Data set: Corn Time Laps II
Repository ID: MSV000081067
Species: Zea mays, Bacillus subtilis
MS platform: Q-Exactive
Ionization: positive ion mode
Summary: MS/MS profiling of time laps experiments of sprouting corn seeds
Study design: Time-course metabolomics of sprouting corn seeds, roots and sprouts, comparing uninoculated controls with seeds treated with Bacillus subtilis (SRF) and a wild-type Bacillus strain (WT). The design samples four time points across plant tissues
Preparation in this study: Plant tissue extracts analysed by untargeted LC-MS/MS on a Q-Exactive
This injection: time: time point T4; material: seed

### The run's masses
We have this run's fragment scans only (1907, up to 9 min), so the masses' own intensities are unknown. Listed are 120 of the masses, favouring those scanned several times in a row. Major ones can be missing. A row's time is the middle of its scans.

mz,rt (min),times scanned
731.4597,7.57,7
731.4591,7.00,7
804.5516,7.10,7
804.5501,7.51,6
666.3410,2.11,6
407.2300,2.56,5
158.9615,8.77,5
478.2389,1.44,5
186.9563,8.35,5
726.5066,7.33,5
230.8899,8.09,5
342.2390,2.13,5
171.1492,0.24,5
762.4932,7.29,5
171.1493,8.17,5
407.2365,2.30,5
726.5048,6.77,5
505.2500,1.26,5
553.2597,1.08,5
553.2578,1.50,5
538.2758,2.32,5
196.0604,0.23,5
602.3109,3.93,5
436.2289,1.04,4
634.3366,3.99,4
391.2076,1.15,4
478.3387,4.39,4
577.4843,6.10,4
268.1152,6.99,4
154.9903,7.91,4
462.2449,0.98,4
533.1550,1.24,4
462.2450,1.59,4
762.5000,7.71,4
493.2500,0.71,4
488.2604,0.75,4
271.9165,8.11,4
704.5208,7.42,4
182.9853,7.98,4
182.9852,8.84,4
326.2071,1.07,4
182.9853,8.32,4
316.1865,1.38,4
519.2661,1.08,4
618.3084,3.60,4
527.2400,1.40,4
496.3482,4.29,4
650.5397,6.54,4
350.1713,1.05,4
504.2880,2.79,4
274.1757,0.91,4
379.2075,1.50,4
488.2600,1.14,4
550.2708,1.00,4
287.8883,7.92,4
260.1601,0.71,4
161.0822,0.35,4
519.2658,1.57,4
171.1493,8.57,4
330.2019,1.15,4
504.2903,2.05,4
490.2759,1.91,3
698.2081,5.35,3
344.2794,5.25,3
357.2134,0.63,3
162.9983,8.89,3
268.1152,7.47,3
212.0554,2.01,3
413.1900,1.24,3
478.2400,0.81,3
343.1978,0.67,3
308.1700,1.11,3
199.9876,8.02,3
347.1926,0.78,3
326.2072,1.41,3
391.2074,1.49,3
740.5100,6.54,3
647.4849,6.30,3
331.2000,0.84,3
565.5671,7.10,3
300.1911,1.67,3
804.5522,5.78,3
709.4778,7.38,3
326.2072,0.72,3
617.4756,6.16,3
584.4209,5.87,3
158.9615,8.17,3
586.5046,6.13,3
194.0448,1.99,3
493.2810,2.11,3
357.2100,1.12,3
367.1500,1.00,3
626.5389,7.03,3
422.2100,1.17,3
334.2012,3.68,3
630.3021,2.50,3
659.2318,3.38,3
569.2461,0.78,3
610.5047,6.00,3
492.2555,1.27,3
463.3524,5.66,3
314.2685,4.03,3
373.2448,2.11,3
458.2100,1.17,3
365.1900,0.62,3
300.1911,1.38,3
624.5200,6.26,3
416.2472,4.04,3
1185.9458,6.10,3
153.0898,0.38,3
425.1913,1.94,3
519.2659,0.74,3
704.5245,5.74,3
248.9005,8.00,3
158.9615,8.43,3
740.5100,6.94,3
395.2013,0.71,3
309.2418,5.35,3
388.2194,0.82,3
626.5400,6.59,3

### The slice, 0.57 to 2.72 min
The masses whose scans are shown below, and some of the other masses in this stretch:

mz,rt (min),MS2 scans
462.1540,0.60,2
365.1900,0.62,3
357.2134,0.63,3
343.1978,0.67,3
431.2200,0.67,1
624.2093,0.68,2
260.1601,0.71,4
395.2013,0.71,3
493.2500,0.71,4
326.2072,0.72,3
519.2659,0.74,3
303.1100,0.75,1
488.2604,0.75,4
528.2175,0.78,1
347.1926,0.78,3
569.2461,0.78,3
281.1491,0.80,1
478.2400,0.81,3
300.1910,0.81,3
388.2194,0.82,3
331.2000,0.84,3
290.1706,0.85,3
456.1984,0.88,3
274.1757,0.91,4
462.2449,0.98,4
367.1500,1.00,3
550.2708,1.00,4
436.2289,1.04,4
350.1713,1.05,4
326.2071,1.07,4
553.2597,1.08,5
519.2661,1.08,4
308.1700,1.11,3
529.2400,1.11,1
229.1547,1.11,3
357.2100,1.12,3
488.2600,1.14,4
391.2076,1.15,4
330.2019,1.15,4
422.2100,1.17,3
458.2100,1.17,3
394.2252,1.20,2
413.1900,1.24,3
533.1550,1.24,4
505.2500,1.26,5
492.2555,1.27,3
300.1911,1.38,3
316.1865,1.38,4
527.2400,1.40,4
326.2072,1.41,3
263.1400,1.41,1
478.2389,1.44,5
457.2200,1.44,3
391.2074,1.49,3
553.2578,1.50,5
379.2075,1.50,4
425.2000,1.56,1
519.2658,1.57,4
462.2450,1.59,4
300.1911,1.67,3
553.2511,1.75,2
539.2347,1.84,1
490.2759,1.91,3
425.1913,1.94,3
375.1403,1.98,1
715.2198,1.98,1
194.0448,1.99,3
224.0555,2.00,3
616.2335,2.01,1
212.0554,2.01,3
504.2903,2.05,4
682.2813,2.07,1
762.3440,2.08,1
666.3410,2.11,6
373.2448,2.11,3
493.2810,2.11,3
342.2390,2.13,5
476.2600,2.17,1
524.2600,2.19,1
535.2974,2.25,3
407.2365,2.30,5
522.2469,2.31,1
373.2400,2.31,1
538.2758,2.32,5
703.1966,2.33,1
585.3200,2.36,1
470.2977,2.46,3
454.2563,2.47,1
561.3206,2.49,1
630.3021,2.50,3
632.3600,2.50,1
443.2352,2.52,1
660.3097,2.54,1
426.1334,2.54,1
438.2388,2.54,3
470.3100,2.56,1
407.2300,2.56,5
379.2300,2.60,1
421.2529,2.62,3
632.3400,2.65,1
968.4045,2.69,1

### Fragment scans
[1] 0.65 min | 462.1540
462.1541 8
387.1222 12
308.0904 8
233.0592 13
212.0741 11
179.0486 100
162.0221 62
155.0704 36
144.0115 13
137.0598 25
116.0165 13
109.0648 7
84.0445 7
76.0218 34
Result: Ion C18H28N3O9S+, likely [M+H]+ of C18H27N3O9S; structure open. Likely class: Carboxylic acids and derivatives.
Peak formulas, by exact mass:
  m/z 76.0218 C2H6NS+
  m/z 84.0445 C4H6NO+
  m/z 109.0648 C7H9O+
  m/z 116.0165 C4H6NOS+
  m/z 137.0598 C8H9O2+
  m/z 144.0115 C5H6NO2S+
  m/z 155.0704 C8H11O3+
  m/z 162.0221 C5H8NO3S+
  m/z 212.0741 C10H14NO2S+
  m/z 308.0904 C10H18N3O6S+
  m/z 387.1222 C16H23N2O7S+ (loss of C2H5NO2)
  m/z 462.1541 precursor

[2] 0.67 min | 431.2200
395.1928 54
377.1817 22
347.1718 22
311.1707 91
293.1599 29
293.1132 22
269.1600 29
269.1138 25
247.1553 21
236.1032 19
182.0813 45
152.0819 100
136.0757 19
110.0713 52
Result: Not annotated.

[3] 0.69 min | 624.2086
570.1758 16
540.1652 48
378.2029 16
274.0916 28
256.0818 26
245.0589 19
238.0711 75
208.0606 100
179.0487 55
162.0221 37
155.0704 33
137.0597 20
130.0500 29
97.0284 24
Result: Losses from the precursor: 3 H2O to 570.1758. Low-mass fragments fit 155.0704 C8H11O3+, 130.0500 C5H8NO3+. Candidate ion formulas, none certain: C33H38NO7S2+ 0.48.

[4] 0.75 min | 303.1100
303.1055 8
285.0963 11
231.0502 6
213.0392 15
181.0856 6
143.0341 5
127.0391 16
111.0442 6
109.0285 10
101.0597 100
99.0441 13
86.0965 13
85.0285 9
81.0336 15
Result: Low-mass fragments fit 127.0391 C6H7O3+, 111.0442 C6H7O2+, 109.0285 C6H5O2+, 86.0965 C5H12N+, 85.0285 C4H5O2+, 81.0336 C5H5O+. Candidate ion formulas, none certain: C14H15N4O4+ 0.47.

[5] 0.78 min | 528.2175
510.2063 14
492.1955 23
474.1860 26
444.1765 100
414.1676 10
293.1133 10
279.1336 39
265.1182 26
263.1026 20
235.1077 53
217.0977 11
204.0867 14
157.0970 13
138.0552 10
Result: Losses from the precursor: H2O to 510.2063, 2 H2O to 492.1955, 3 H2O to 474.1860. Low-mass fragments fit 138.0552 C7H8NO2+. Candidate ion formulas, none certain: C23H34N3O11+ 0.31.

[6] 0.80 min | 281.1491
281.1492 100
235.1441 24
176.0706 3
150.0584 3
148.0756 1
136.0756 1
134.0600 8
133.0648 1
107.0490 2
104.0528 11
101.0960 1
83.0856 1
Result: Ion C14H21N2O4+, likely [M+H]+ of C14H20N2O4; structure open. Likely class: Carboxylic acids and derivatives. This scan alone may not settle the call.
Peak formulas, by exact mass:
  m/z 83.0856 C6H11+
  m/z 101.0960 C6H13O+
  m/z 107.0490 C7H7O+
  m/z 133.0648 C9H9O+
  m/z 134.0600 C8H8NO+
  m/z 136.0756 C8H10NO+
  m/z 176.0706 C10H10NO2+
  m/z 235.1441 C13H19N2O2+ (loss of CH2O2)
  m/z 281.1492 precursor
Candidates for C14H20N2O4 [M+H]+, with the chance of each:
  CCCNCC(=O)NC(Cc1ccc(O)cc1)C(=O)O, p=10%
  CC(C)NCC(=O)NC(Cc1ccc(O)cc1)C(=O)O, p=7%
  2-(5-aminopentanoylamino)-3-(4-hydroxyphenyl)propanoic acid, NCCCCC(=O)NC(Cc1ccc(O)cc1)C(=O)O, p=6%
  none of these, p=77%

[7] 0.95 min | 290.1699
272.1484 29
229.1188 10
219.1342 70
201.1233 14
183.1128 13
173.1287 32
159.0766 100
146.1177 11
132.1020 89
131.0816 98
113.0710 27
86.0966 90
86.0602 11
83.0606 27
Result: Ion C12H24N3O5+, likely [M+H]+ of C12H23N3O5; structure open. This scan alone may not settle the call.
Peak formulas, by exact mass:
  m/z 83.0606 C4H7N2+
  m/z 86.0602 C4H8NO+
  m/z 86.0966 C5H12N+
  m/z 113.0710 C5H9N2O+
  m/z 131.0816 C5H11N2O2+
  m/z 132.1020 C6H14NO2+
  m/z 146.1177 C7H16NO2+
  m/z 159.0766 C6H11N2O3+
  m/z 173.1287 C8H17N2O2+
  m/z 183.1128 C9H15N2O2+
  m/z 201.1233 C9H17N2O3+ (loss of C3H7NO2)
  m/z 219.1342 C9H19N2O4+ (loss of C3H5NO)
  m/z 229.1188 C10H17N2O4+ (loss of C2H7NO)

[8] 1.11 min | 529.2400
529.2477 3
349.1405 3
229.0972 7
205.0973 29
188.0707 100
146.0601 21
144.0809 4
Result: Candidate ion formulas, none certain: C24H37N2O11+ 0.34.

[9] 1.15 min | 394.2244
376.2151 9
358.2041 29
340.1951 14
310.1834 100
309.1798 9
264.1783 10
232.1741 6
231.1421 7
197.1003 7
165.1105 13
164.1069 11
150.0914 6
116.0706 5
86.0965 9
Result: Losses from the precursor: 2 H2O to 358.2041. Low-mass fragments fit 116.0706 C5H10NO2+, 86.0965 C5H12N+. Candidate ion formulas, none certain: C18H36NO6S+ 0.14.

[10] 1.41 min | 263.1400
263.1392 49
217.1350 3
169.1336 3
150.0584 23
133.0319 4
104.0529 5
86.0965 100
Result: Tentative composition C14H19N2O3+. May be an in-source fragment.
Peak formulas, by exact mass:
  m/z 86.0965 C5H12N+
  m/z 263.1392 precursor

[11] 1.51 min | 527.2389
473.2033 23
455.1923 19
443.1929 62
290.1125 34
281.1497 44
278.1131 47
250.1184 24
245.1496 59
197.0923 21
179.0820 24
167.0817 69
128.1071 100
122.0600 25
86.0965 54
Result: Low-mass fragments fit 167.0817 C8H11N2O2+, 128.1071 C7H14NO+, 86.0965 C5H12N+.

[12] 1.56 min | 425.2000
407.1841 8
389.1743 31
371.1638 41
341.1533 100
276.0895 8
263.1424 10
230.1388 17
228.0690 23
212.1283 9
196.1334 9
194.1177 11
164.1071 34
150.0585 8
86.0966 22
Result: Tentative composition C17H30N4NaO7+. Another ion of the same compound would help confirm this.

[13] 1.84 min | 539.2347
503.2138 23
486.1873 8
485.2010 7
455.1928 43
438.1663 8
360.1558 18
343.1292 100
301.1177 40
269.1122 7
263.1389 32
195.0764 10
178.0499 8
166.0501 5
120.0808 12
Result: Tentative composition C24H35N4O10+.
Peak formulas, by exact mass:
  m/z 120.0808 C8H10N+
  m/z 166.0501 C8H8NO3+
  m/z 178.0499 C9H8NO3+
  m/z 195.0764 C9H11N2O3+
  m/z 263.1389 C14H19N2O3+
  m/z 269.1122 C12H17N2O5+
  m/z 301.1177 C16H17N2O4+
  m/z 343.1292 C18H19N2O5+
  m/z 360.1558 C18H22N3O5+
  m/z 438.1663 C23H24N3O6+
  m/z 486.1873 C24H28N3O8+ (loss of 2 H2O + NH3)
  m/z 503.2138 C24H31N4O8+ (loss of 2 H2O)
Candidates for C24H34N4O10 [M+H]+, with the chance of each:
  NC(=O)CC(NCC(=O)C(O)C(O)C(O)CO)C(=O)N1CCCC1C(=O)NC(Cc1ccccc1)C(=O)O (in silico), p=11%
  none of these, p=89%

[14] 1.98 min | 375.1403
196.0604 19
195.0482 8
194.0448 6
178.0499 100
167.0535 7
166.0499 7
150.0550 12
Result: Tentatively HMBOA + O-Hex, COc1ccc2c(c1)OC(OC1OC(CO)C(O)C(O)C1O)C(=O)N2 or a related isomer (C15H19NO9, [M+NH4]+).
Peak formulas, by exact mass:
  m/z 150.0550 C8H8NO2+
  m/z 166.0499 C8H8NO3+
  m/z 178.0499 C9H8NO3+
  m/z 194.0448 C9H8NO4+
  m/z 196.0604 C9H10NO4+

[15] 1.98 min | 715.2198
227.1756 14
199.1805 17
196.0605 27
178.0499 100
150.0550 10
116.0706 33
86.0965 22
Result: Comes out with scan 14, and the two masses fit one molecule, C15H19NO9, as [M+NH4]+ there and [2M+H]+ here. That would make the ion C30H39N2O18+.
Peak formulas, by exact mass:
  m/z 86.0965 C5H12N+
  m/z 116.0706 C5H10NO2+
  m/z 150.0550 C8H8NO2+
  m/z 178.0499 C9H8NO3+
  m/z 196.0605 C9H10NO4+
  m/z 199.1805 C11H23N2O+
  m/z 227.1756 C12H23N2O2+

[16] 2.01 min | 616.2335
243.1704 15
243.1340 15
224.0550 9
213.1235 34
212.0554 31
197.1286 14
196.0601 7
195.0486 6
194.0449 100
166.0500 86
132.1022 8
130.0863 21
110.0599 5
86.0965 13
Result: Low-mass fragments fit 132.1022 C6H14NO2+, 130.0863 C6H12NO2+, 86.0965 C5H12N+.

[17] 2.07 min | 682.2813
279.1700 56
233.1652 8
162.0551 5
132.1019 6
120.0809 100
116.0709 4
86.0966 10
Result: Low-mass fragments fit 120.0809 C8H10N+, 86.0966 C5H12N+.

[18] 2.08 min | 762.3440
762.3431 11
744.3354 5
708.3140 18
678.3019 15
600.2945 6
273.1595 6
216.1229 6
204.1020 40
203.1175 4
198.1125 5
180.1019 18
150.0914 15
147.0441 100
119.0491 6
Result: Tentative composition C37H52N3O14+.
Peak formulas, by exact mass:
  m/z 119.0491 C8H7O+
  m/z 147.0441 C9H7O2+
  m/z 150.0914 C9H12NO+
  m/z 180.1019 C10H14NO2+
  m/z 198.1125 C10H16NO3+
  m/z 203.1175 C12H15N2O+
  m/z 204.1020 C12H14NO2+
  m/z 216.1229 C10H18NO4+
  m/z 273.1595 C16H21N2O2+
  m/z 678.3019 C36H44N3O10+
  m/z 708.3140 C37H46N3O11+ (loss of 3 H2O)
  m/z 744.3354 C37H50N3O13+ (loss of H2O)
  m/z 762.3431 precursor
Candidates for C37H51N3O14 [M+H]+, with the chance of each:
  O=C(C=Cc1ccc(OC2OC(CO)C(O)C(O)C2O)cc1)NCCCCNCCCNC(=O)C=Cc1ccc(OC2OC(CO)C(O)C(O)C2O)cc1 (in silico), p=9%
  O=C(C=Cc1ccc(O)cc1)NCCCN(CCCCNCC(=O)C(O)C(OC1OC(CO)C(O)C(O)C1O)C(O)CO)C(=O)C=Cc1ccc(O)cc1 (in silico), p=5%
  none of these, p=86%

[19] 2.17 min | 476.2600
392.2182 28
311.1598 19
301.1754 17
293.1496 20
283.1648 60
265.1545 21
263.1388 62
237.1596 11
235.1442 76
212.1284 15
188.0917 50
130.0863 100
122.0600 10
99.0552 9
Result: Low-mass fragments fit 130.0863 C6H12NO2+, 99.0552 C4H7N2O+.

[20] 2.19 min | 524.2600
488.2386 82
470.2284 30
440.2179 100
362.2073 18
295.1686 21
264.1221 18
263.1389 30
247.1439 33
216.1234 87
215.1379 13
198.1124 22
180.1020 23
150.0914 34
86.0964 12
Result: Ion C25H38N3O9+, likely [M+H]+ of C25H37N3O9; structure open. Likely class: Carboxylic acids and derivatives.
Peak formulas, by exact mass:
  m/z 86.0964 C5H12N+
  m/z 150.0914 C9H12NO+
  m/z 180.1020 C10H14NO2+
  m/z 198.1124 C10H16NO3+
  m/z 215.1379 C10H19N2O3+
  m/z 216.1234 C10H18NO4+
  m/z 247.1439 C14H19N2O2+
  m/z 263.1389 C14H19N2O3+
  m/z 264.1221 C14H18NO4+
  m/z 295.1686 C20H23O2+
  m/z 362.2073 C19H28N3O4+
  m/z 440.2179 C24H30N3O5+
  m/z 470.2284 C25H32N3O6+ (loss of 3 H2O)
  m/z 488.2386 C25H34N3O7+ (loss of 2 H2O)
Candidates for C25H37N3O9 [M+H]+, with the chance of each:
  CC(C)C(NCC(=O)C(O)C(O)C(O)CO)C(=O)NC(Cc1ccccc1)C(=O)N1CCCC1C(=O)O (in silico), p=7%
  CC(C)C(NCC(=O)C(O)C(O)C(O)CO)C(=O)N1CCCC1C(=O)NC(Cc1ccccc1)C(=O)O (in silico), p=3%
  none of these, p=90%

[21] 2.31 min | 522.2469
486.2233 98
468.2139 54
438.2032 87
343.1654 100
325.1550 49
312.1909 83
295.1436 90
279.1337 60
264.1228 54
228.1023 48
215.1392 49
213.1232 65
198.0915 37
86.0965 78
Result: Losses from the precursor: 3 H2O to 468.2139. Low-mass fragments fit 86.0965 C5H12N+.

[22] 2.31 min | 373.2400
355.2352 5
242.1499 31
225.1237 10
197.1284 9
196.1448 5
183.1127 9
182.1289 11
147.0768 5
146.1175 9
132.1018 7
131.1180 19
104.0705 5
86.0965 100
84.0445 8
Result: Low-mass fragments fit 131.1180 C6H15N2O+, 86.0965 C5H12N+, 84.0445 C4H6NO+.

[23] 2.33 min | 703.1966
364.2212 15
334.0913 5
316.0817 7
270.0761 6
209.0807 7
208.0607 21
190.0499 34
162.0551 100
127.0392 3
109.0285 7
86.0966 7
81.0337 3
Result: Low-mass fragments fit 109.0285 C6H5O2+, 86.0966 C5H12N+. Candidate ion formulas, none certain: C32H35N2O16+ 0.13.

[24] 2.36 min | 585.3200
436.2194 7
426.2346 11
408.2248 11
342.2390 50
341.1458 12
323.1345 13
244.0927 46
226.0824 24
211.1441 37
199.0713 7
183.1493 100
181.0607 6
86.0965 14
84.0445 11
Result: Low-mass fragments fit 86.0965 C5H12N+, 84.0445 C4H6NO+.

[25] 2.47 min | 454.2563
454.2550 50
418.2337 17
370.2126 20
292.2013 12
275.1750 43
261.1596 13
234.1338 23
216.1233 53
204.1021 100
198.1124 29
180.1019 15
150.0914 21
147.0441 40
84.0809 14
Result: Losses from the precursor: 2 H2O to 418.2337. Candidate ion formulas, none certain: C18H42NNaO8P+ 0.69; C22H36N3O7+ 0.14. Under C18H42NNaO8P+: fragment formulas: 275.1750 C12H29NaO3P+, 261.1596 C11H27NaO3P+, 234.1338 C10H20NO5+, 216.1233 C10H18NO4+, 204.1021 C12H14NO2+, 198.1124 C10H16NO3+, 180.1019 C10H14NO2+, 150.0914 C9H12NO+, 147.0441 C9H7O2+, 84.0809 C5H10N+.

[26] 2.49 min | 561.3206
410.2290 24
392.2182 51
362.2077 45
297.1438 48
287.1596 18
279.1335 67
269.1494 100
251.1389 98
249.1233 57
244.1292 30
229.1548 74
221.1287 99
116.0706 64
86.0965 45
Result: Low-mass fragments fit 116.0706 C5H10NO2+, 86.0965 C5H12N+.

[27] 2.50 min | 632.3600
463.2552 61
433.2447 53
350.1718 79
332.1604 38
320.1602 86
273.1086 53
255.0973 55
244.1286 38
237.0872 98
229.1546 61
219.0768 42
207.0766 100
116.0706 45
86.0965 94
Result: Low-mass fragments fit 116.0706 C5H10NO2+, 86.0965 C5H12N+.

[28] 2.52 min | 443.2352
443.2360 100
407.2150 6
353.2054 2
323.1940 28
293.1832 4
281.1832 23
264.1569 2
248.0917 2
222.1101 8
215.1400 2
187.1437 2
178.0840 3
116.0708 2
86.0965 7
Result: Losses from the precursor: 2 H2O to 407.2150, C6H10O5 to 281.1832. Low-mass fragments fit 116.0708 C5H10NO2+, 86.0965 C5H12N+.

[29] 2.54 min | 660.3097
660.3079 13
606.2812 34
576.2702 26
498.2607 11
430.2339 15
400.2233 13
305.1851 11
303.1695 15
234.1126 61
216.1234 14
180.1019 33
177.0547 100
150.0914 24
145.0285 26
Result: Ion C33H46N3O11+, likely [M+H]+ of C33H45N3O11; structure open.
Peak formulas, by exact mass:
  m/z 145.0285 C9H5O2+
  m/z 150.0914 C9H12NO+
  m/z 177.0547 C10H9O3+
  m/z 180.1019 C10H14NO2+
  m/z 216.1234 C10H18NO4+
  m/z 234.1126 C13H16NO3+
  m/z 303.1695 C17H23N2O3+
  m/z 305.1851 C17H25N2O3+
  m/z 400.2233 C22H30N3O4+
  m/z 430.2339 C23H32N3O5+
  m/z 498.2607 C27H36N3O6+
  m/z 576.2702 C32H38N3O7+
  m/z 606.2812 C33H40N3O8+ (loss of 3 H2O)
  m/z 660.3079 precursor
Candidates for C33H45N3O11 [M+H]+, with the chance of each:
  COc1cc(C=CC(=O)NCCCN(CCCCNCC(=O)C(O)C(O)C(O)CO)C(=O)C=Cc2ccc(O)c(OC)c2)ccc1O (in silico), p=13%
  none of these, p=87%

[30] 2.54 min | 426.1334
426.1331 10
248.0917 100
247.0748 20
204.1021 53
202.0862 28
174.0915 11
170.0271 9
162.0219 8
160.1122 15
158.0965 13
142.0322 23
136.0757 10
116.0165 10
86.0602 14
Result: Tentative composition C18H24N3O7S+. Likely class: Carboxylic acids and derivatives.
Peak formulas, by exact mass:
  m/z 86.0602 C4H8NO+
  m/z 116.0165 C4H6NOS+
  m/z 136.0757 C8H10NO+
  m/z 142.0322 C6H8NOS+
  m/z 158.0965 C11H12N+
  m/z 160.1122 C11H14N+
  m/z 162.0219 C5H8NO3S+
  m/z 170.0271 C7H8NO2S+
  m/z 174.0915 C11H12NO+
  m/z 202.0862 C12H12NO2+
  m/z 204.1021 C12H14NO2+
  m/z 248.0917 C13H14NO4+
  m/z 426.1331 precursor

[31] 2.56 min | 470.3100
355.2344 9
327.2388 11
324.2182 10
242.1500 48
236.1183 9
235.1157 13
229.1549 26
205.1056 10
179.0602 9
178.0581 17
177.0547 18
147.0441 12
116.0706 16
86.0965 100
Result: Low-mass fragments fit 116.0706 C5H10NO2+, 86.0965 C5H12N+.

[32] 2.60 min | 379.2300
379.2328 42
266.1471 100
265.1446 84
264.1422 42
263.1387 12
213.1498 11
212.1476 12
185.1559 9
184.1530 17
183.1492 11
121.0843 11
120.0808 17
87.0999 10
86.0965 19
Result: Low-mass fragments fit 120.0808 C8H10N+, 86.0965 C5H12N+.

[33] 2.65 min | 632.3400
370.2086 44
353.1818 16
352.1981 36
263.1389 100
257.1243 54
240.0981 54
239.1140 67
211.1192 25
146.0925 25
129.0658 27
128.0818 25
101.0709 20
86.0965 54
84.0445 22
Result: Ion C30H46N7O8+, likely [M+H]+ of C30H45N7O8; structure open. Likely class: Polypeptides.
Peak formulas, by exact mass:
  m/z 84.0445 C4H6NO+
  m/z 86.0965 C5H12N+
  m/z 101.0709 C4H9N2O+
  m/z 128.0818 C5H10N3O+
  m/z 129.0658 C5H9N2O2+
  m/z 146.0925 C5H12N3O2+
  m/z 211.1192 C9H15N4O2+
  m/z 239.1140 C10H15N4O3+
  m/z 263.1389 C14H19N2O3+
  m/z 353.1818 C16H25N4O5+
  m/z 370.2086 C16H28N5O5+

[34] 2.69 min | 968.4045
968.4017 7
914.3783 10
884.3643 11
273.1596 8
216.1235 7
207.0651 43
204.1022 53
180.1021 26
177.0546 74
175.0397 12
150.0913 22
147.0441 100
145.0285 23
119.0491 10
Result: Ion C48H62N3O18+, likely [2M+NH4]+ of C24H29NO9; structure open. Another ion of the same compound would help confirm this.
Peak formulas, by exact mass:
  m/z 119.0491 C8H7O+
  m/z 145.0285 C9H5O2+
  m/z 147.0441 C9H7O2+
  m/z 150.0913 C9H12NO+
  m/z 175.0397 C10H7O3+
  m/z 177.0546 C10H9O3+
  m/z 180.1021 C10H14NO2+
  m/z 204.1022 C12H14NO2+
  m/z 207.0651 C11H11O4+
  m/z 216.1235 C10H18NO4+
  m/z 273.1596 C16H21N2O2+
  m/z 884.3643 C47H54N3O14+
  m/z 914.3783 C46H60NO18+ (loss of C2H2N2)
  m/z 968.4017 precursor

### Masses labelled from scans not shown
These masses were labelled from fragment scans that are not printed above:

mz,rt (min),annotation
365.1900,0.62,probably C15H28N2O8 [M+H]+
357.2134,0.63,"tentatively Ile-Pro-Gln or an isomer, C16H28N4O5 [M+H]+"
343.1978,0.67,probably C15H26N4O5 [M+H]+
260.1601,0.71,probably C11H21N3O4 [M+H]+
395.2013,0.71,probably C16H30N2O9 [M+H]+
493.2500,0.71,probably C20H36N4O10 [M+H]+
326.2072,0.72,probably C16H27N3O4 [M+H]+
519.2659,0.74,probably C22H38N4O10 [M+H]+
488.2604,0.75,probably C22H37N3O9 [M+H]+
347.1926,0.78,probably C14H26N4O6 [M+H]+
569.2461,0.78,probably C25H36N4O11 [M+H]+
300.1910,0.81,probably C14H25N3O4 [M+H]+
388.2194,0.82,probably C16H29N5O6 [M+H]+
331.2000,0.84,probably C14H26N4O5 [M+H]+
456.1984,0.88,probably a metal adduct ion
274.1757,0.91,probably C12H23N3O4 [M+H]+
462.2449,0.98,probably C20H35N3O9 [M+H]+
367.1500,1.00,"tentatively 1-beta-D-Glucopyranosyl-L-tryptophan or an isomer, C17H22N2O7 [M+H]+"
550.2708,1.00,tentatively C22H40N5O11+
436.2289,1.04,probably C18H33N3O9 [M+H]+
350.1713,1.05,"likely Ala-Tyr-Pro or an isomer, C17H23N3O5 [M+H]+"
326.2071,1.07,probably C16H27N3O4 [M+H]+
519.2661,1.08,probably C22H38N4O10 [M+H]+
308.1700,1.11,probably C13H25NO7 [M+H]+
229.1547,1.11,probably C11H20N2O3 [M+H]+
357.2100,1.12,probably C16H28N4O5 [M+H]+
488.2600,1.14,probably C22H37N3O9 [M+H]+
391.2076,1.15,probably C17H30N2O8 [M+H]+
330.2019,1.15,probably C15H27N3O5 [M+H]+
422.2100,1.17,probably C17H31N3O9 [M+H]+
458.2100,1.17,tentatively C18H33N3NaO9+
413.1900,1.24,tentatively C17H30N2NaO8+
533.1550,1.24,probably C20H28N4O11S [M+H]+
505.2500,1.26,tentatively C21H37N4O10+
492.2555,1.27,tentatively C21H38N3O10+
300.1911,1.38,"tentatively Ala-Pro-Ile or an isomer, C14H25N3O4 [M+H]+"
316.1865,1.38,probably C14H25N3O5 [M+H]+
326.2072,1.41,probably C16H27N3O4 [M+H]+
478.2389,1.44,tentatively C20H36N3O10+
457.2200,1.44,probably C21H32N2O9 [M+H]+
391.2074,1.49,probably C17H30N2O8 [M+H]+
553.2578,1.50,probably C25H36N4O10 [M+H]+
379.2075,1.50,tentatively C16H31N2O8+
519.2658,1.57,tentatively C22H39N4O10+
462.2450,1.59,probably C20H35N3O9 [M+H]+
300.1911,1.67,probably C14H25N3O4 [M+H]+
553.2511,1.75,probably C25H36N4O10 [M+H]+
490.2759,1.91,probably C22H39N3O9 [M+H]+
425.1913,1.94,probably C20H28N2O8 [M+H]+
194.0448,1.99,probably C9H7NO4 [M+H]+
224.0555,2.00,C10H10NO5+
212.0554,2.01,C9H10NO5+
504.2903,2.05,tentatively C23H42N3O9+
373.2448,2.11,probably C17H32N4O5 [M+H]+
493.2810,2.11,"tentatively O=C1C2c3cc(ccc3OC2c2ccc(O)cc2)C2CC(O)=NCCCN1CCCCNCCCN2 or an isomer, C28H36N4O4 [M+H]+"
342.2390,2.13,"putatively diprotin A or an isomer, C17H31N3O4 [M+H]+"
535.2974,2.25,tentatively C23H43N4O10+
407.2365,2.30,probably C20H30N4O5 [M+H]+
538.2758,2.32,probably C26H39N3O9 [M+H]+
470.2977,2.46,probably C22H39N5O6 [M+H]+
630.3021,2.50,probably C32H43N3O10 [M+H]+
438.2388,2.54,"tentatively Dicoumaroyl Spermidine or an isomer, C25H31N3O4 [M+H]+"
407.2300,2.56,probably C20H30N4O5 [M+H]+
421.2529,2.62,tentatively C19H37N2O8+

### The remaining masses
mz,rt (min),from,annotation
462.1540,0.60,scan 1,probably C18H27N3O9S [M+H]+
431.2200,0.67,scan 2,unknown
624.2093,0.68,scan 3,unknown
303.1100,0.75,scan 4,unknown
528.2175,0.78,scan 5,unknown
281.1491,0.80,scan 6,probably C14H20N2O4 [M+H]+
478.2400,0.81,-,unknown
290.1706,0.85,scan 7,probably C12H23N3O5 [M+H]+
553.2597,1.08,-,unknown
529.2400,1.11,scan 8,unknown
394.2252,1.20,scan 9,unknown
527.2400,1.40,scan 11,unknown
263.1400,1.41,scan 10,tentatively C14H19N2O3+
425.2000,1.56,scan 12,tentatively C17H30N4NaO7+
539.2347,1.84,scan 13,tentatively C24H35N4O10+
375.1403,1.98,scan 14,"tentatively HMBOA + O-Hex or an isomer, C15H19NO9 [M+NH4]+"
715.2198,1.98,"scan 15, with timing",probably [2M+H]+ of the molecule that gives 375.1403 (tentatively HMBOA + O-Hex or an isomer)
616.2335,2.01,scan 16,unknown
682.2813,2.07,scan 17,unknown
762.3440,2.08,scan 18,tentatively C37H52N3O14+
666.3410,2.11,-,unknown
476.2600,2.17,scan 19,unknown
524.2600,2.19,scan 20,probably C25H37N3O9 [M+H]+
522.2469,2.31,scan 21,unknown
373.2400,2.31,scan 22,unknown
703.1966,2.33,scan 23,unknown
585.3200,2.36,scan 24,unknown
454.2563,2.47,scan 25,unknown
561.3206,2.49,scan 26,unknown
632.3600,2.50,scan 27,unknown
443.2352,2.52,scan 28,unknown
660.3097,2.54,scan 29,probably C33H45N3O11 [M+H]+
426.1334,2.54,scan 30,tentatively C18H24N3O7S+
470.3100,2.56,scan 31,unknown
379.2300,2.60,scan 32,unknown
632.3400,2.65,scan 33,probably C30H45N7O8 [M+H]+
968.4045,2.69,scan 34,probably C24H29NO9 [2M+NH4]+

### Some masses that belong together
- At 1.98 min, 2 masses probably come from one molecule, tentatively HMBOA + O-Hex or an isomer (C15H19NO9): 375.1403 [M+NH4]+ and 715.2198 [2M+H]+.